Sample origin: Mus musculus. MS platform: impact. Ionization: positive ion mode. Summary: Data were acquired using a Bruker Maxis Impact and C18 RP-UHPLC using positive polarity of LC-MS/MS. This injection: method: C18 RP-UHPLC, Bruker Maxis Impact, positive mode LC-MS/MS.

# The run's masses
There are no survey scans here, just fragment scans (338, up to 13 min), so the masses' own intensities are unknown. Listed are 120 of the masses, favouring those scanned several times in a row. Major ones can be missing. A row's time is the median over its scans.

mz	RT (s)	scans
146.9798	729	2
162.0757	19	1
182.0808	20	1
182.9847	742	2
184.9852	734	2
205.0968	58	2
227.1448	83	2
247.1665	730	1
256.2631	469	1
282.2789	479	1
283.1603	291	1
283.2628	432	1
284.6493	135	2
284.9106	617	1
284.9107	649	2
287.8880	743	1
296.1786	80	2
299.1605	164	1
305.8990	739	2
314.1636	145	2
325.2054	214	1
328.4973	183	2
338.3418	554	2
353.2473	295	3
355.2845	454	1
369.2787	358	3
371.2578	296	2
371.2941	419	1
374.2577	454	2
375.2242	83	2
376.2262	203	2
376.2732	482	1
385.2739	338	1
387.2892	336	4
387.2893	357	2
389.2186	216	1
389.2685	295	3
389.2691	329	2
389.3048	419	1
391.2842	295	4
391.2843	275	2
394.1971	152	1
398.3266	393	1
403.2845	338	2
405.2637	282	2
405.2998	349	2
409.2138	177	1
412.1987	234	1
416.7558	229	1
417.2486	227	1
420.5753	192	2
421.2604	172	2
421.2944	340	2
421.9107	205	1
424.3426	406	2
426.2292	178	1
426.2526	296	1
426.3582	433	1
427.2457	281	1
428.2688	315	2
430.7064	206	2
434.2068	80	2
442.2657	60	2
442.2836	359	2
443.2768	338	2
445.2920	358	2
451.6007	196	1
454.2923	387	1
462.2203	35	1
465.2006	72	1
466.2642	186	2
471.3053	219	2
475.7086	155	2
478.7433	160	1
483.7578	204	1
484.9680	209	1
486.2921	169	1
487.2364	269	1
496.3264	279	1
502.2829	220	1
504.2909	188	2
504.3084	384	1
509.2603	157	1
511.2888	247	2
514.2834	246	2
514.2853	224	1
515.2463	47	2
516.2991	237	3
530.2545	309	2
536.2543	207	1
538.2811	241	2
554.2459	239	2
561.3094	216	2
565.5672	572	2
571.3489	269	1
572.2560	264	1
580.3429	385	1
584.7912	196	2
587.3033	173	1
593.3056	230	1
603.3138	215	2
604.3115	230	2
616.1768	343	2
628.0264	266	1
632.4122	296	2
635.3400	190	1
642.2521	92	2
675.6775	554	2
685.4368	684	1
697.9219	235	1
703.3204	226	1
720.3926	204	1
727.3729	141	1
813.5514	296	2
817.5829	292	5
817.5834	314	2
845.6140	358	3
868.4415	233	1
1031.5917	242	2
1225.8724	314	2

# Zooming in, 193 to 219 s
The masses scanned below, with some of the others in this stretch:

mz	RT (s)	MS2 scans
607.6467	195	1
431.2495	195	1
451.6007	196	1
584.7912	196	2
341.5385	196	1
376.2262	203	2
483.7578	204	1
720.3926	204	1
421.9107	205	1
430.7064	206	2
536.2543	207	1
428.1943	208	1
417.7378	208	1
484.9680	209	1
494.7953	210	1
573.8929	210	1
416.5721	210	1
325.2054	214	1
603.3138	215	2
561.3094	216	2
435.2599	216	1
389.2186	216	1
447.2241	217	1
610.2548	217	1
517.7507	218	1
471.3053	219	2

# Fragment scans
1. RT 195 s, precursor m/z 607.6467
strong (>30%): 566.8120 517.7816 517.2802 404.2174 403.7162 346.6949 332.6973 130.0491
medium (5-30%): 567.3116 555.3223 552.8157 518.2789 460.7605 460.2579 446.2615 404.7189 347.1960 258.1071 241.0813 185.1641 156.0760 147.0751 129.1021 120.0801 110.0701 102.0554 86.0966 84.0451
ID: Small ions: 156.0760 C6H10N3O2+, 130.0491 C5H8NO3+, 129.1021 C6H13N2O+, 120.0801 C8H10N+, 86.0966 C5H12N+.

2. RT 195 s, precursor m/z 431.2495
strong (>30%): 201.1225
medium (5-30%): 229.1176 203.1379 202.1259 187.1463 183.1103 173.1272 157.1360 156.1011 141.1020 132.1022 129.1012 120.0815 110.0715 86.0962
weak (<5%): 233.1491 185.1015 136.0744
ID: C19H35N4O7+; most likely C19H34N4O7 as [M+H]+. No structure assigned. (p = 0.84).
Annotated peaks: 86.0962 = C5H12N+; 110.0715 = C5H8N3+; 129.1012 = C6H13N2O+; 132.1022 = C6H14NO2+; 141.1020 = C7H13N2O+; 156.1011 = C8H14NO2+; 173.1272 = C8H17N2O2+; 201.1225 = C9H17N2O3+; 203.1379 = C9H19N2O3+; 229.1176 = C10H17N2O4+; 233.1491 = C10H21N2O4+

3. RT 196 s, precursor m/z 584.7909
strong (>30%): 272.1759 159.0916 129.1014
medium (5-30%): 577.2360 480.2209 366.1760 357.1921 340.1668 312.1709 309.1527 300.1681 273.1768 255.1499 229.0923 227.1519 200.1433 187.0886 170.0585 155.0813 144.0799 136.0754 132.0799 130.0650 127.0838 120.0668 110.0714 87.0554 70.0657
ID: Small ions: 159.0916 C10H11N2+, 155.0813 C7H11N2O2+, 136.0754 C8H10NO+, 130.0650 C9H8N+, 110.0714 C5H8N3+, 87.0554 C3H7N2O+. Often a marker: 159.0916 (tryptophan immonium), 136.0754 (tyrosine immonium); isomers are possible.

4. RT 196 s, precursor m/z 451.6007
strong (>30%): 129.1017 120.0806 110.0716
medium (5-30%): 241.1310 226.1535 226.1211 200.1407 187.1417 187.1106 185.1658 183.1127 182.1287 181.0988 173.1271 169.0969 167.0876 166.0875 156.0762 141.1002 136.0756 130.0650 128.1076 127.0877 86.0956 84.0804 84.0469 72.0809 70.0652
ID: Small ions: 169.0969 C8H13N2O2+, 156.0762 C6H10N3O2+, 136.0756 C8H10NO+, 130.0650 C9H8N+, 129.1017 C6H13N2O+, 120.0806 C8H10N+, 84.0804 C5H10N+, 72.0809 C4H10N+, 70.0652 C4H8N+. Often a marker: 136.0756 (tyrosine immonium), 120.0806 (phenylalanine immonium); isomers are possible.

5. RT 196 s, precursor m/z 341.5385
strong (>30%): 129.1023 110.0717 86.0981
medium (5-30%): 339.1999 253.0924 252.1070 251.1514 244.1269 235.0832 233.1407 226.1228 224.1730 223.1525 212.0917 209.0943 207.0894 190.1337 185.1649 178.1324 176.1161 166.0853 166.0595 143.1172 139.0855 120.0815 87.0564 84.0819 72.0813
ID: Small ions: 129.1023 C6H13N2O+.

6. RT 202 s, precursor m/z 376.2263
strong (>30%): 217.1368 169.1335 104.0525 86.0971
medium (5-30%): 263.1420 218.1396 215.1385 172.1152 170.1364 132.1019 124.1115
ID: [M+H]+ of C17H33N3O4S; a weak lead is Met-Leu-Leu, CSCCC(N)C(=O)NC(CC(C)C)C(=O)NC(CC(C)C)C(=O)O or something close to it. (p = 0.52).
Annotated peaks: 86.0971 = C5H12N+; 104.0525 = C4H10NS+; 124.1115 = C8H14N+; 132.1019 = C6H14NO2+; 169.1335 = C9H17N2O+; 172.1152 = C9H18NS+; 215.1385 = C10H19N2O3+; 217.1368 = C10H21N2OS+; 263.1420 = C11H23N2O3S+

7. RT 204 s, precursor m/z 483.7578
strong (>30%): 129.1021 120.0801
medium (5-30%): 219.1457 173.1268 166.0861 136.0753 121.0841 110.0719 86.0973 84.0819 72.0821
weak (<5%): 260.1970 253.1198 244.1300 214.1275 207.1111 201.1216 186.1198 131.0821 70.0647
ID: Small ions: 166.0861 C9H12NO2+, 136.0753 C8H10NO+, 129.1021 C6H13N2O+, 120.0801 C8H10N+. Often a marker: 120.0801 (phenylalanine immonium); isomers are possible.

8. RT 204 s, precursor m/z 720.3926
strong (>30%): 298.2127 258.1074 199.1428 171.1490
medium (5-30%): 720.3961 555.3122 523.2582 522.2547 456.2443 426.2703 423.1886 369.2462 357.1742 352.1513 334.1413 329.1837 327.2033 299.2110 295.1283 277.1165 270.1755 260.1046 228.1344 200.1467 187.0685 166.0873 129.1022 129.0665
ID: Small ions: 171.1490 C9H19N2O+, 129.1022 C6H13N2O+.

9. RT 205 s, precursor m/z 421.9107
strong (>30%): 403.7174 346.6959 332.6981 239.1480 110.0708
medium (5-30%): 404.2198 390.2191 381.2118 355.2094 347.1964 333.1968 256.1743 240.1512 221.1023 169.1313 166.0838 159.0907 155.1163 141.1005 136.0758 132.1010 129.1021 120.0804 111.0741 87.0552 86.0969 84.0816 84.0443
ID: Small ions: 136.0758 C8H10NO+, 129.1021 C6H13N2O+, 120.0804 C8H10N+, 110.0708 C5H8N3+, 87.0552 C3H7N2O+, 84.0443 C4H6NO+. Often a marker: 110.0708 (histidine immonium); isomers are possible.

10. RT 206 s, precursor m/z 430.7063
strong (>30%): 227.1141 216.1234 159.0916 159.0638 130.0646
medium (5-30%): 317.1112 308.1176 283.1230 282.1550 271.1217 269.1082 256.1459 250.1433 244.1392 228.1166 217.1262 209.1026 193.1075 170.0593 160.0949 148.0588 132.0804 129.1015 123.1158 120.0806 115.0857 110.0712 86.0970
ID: Small ions: 159.0916 C10H11N2+, 132.0804 C9H10N+, 130.0646 C9H8N+, 129.1015 C6H13N2O+, 120.0806 C8H10N+, 110.0712 C5H8N3+. Often a marker: 159.0916 (tryptophan immonium), 130.0646 (indole methylene), 110.0712 (histidine immonium); isomers are possible.

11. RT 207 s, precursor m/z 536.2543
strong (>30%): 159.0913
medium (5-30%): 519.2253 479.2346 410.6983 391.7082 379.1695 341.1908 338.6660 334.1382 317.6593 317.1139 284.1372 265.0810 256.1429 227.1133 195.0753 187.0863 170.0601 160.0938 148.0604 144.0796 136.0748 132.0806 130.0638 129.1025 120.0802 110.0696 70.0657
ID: Small ions: 159.0913 C10H11N2+, 148.0604 C5H10NO4+, 132.0806 C9H10N+, 120.0802 C8H10N+. Often a marker: 159.0913 (tryptophan immonium); isomers are possible.

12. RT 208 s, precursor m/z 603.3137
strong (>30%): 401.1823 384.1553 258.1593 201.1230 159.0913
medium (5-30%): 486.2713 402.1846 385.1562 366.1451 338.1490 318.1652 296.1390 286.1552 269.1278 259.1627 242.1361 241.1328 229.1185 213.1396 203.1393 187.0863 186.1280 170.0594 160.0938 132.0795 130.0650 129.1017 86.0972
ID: C29H43N6O8+; most likely C29H42N6O8 as [M+H]+. No structure assigned. (p = 0.99).
Annotated peaks: 86.0972 = C5H12N+; 129.1017 = C6H13N2O+; 130.0650 = C9H8N+; 132.0795 = C9H10N+; 159.0913 = C10H11N2+; 170.0594 = C11H8NO+; 186.1280 = C13H16N+; 187.0863 = C11H11N2O+; 201.1230 = C9H17N2O3+; 203.1393 = C9H19N2O3+; 241.1328 = C15H17N2O+; 258.1593 = C15H20N3O+; 269.1278 = C16H17N2O2+; 286.1552 = C16H20N3O2+; 296.1390 = C17H18N3O2+; 318.1652 = C13H24N3O6+; 338.1490 = C19H20N3O3+; 384.1553 = C20H22N3O5+
Chance of each structure for C29H42N6O8 [M+H]+: CCC(C)C(NC(=O)C(CC(=O)O)NC(=O)C(NC(=O)C(N)Cc1c[nH]c2ccccc12)C(C)C)C(=O)NC(C)C(=O)O (in silico): 8%; CC(C)CC(NC(=O)C(CC(=O)O)NC(=O)C(NC(=O)C(N)Cc1c[nH]c2ccccc12)C(C)C)C(=O)NC(C)C(=O)O (in silico): 7%; none of these: 85%

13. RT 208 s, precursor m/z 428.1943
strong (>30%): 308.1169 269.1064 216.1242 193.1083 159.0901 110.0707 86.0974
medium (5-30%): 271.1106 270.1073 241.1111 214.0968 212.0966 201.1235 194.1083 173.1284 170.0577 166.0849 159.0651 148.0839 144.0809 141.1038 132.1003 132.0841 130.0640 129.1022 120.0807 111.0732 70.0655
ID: Small ions: 173.1284 C8H17N2O2+, 159.0651 C7H11O4+, 144.0809 C10H10N+, 129.1022 C6H13N2O+, 120.0807 C8H10N+, 110.0707 C5H8N3+. Often a marker: 120.0807 (phenylalanine immonium), 110.0707 (histidine immonium); isomers are possible.

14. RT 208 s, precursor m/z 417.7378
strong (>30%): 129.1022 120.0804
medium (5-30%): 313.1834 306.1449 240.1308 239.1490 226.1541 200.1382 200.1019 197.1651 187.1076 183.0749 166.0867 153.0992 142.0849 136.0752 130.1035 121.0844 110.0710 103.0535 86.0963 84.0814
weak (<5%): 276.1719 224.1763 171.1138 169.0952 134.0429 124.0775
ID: Small ions: 136.0752 C8H10NO+, 129.1022 C6H13N2O+, 120.0804 C8H10N+, 110.0710 C5H8N3+, 86.0963 C5H12N+. Often a marker: 136.0752 (tyrosine immonium), 120.0804 (phenylalanine immonium), 110.0710 (histidine immonium); isomers are possible.

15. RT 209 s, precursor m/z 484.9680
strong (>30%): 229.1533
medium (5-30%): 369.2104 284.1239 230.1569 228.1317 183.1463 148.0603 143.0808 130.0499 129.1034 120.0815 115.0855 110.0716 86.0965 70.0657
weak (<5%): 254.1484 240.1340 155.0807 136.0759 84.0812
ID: Small ions: 148.0603 C5H10NO4+, 143.0808 C6H11N2O2+, 130.0499 C5H8NO3+, 86.0965 C5H12N+. Often a marker: 86.0965 (leucine or isoleucine immonium); isomers are possible.

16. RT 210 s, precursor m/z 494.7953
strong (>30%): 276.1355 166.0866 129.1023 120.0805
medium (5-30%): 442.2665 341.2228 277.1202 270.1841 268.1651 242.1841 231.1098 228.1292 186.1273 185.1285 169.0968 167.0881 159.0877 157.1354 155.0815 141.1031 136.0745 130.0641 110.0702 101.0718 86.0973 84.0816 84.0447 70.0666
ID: Small ions: 169.0968 C8H13N2O2+, 155.0815 C7H11N2O2+, 129.1023 C6H13N2O+, 120.0805 C8H10N+. Often a marker: 120.0805 (phenylalanine immonium); isomers are possible.

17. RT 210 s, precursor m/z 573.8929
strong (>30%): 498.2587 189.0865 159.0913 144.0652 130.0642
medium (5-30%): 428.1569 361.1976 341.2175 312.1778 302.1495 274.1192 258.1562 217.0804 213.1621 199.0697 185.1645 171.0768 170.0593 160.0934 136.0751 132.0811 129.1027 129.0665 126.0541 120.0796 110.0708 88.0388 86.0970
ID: Small ions: 159.0913 C10H11N2+, 144.0652 C6H10NO3+, 136.0751 C8H10NO+, 110.0708 C5H8N3+, 88.0388 C3H6NO2+. Often a marker: 159.0913 (tryptophan immonium), 136.0751 (tyrosine immonium), 110.0708 (histidine immonium); isomers are possible.

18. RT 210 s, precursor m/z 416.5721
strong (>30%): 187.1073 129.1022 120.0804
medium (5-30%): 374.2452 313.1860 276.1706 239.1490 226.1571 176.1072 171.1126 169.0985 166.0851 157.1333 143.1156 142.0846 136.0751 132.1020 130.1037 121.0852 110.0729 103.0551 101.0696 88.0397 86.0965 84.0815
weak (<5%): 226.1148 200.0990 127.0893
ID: Small ions: 171.1126 C8H15N2O2+, 157.1333 C8H17N2O+, 136.0751 C8H10NO+, 132.1020 C6H14NO2+, 129.1022 C6H13N2O+, 120.0804 C8H10N+, 86.0965 C5H12N+. Often a marker: 120.0804 (phenylalanine immonium), 86.0965 (leucine or isoleucine immonium); isomers are possible.

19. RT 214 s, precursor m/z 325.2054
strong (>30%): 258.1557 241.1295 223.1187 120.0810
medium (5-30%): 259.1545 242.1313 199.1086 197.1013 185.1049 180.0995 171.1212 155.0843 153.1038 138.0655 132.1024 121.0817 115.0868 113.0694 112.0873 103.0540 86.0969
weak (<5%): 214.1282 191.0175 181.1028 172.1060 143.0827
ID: Small ions: 138.0655 C6H8N3O+, 115.0868 C5H11N2O+, 103.0540 C8H7+.

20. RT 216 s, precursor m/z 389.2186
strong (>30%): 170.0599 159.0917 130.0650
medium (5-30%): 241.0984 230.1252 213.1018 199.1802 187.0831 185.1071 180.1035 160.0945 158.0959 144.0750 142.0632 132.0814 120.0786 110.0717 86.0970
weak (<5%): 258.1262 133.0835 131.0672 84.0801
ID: [M+H]+ of C20H28N4O4; a weak lead is CC(C)CC(N)C(=O)NC(C)C(=O)NC(Cc1c[nH]c2ccccc12)C(=O)O or something close to it. (p = 0.52).
Annotated peaks: 84.0801 = C5H10N+; 86.0970 = C5H12N+; 110.0717 = C5H8N3+; 130.0650 = C9H8N+; 132.0814 = C9H10N+; 158.0959 = C11H12N+; 159.0917 = C10H11N2+; 170.0599 = C11H8NO+; 185.1071 = C12H13N2+; 187.0831 = C6H11N4O3+; 199.1802 = C11H23N2O+; 213.1018 = C13H13N2O+; 258.1262 = C19H16N+

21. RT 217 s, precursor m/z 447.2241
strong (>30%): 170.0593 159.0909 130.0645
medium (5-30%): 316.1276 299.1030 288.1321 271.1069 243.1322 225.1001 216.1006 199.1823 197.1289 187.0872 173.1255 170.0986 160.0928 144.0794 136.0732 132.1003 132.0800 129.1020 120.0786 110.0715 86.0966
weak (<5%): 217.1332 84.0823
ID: C22H31N4O6+; most likely C22H30N4O6 as [M+H]+. No structure assigned. (p = 0.99). Class: Polypeptides.
Annotated peaks: 86.0966 = C5H12N+; 110.0715 = C5H8N3+; 129.1020 = C6H13N2O+; 130.0645 = C9H8N+; 132.0800 = C9H10N+; 159.0909 = C10H11N2+; 170.0593 = C11H8NO+; 187.0872 = C11H11N2O+; 197.1289 = C10H17N2O2+; 216.1006 = C13H14NO2+; 217.1332 = C13H17N2O+; 271.1069 = C15H15N2O3+; 316.1276 = C16H18N3O4+
Chance of each structure for C22H30N4O6 [M+H]+: CC(C)CC(NC(=O)C(CCC(=O)O)NC(=O)C(N)Cc1c[nH]c2ccccc12)C(=O)O: 13%; CCC(C)C(NC(=O)C(CCC(=O)O)NC(=O)C(N)Cc1c[nH]c2ccccc12)C(=O)O: 7%; none of these: 80%

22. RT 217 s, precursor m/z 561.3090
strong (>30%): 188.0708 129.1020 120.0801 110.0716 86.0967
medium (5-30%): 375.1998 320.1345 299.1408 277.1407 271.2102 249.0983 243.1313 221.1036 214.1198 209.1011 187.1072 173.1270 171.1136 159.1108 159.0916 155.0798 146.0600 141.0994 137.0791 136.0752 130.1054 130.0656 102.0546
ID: Small ions: 159.0916 C10H11N2+, 136.0752 C8H10NO+, 129.1020 C6H13N2O+, 120.0801 C8H10N+, 102.0546 C4H8NO2+, 86.0967 C5H12N+. Often a marker: 159.0916 (tryptophan immonium), 136.0752 (tyrosine immonium), 120.0801 (phenylalanine immonium); isomers are possible.

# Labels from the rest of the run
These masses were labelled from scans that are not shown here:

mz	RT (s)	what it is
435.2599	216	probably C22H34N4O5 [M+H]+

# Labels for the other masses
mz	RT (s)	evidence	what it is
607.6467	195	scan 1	unassigned
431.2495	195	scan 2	probably C19H34N4O7 [M+H]+
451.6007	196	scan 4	unassigned
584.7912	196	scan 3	unassigned
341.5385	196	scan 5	unassigned
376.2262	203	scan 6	tentatively Met-Leu-Leu or an isomer, C17H33N3O4S [M+H]+
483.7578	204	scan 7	unassigned
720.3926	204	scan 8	unassigned
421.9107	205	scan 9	unassigned
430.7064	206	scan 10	unassigned
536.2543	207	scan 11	unassigned
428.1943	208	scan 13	unassigned
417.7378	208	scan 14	unassigned
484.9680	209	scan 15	unassigned
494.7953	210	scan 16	unassigned
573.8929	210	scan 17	unassigned
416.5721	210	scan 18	unassigned
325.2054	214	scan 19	unassigned
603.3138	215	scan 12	probably C29H42N6O8 [M+H]+
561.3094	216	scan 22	unassigned
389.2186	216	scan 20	tentatively CC(C)CC(N)C(=O)NC(C)C(=O)NC(Cc1c[nH]c2ccccc12)C(=O)O or an isomer, C20H28N4O4 [M+H]+
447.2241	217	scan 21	probably C22H30N4O6 [M+H]+
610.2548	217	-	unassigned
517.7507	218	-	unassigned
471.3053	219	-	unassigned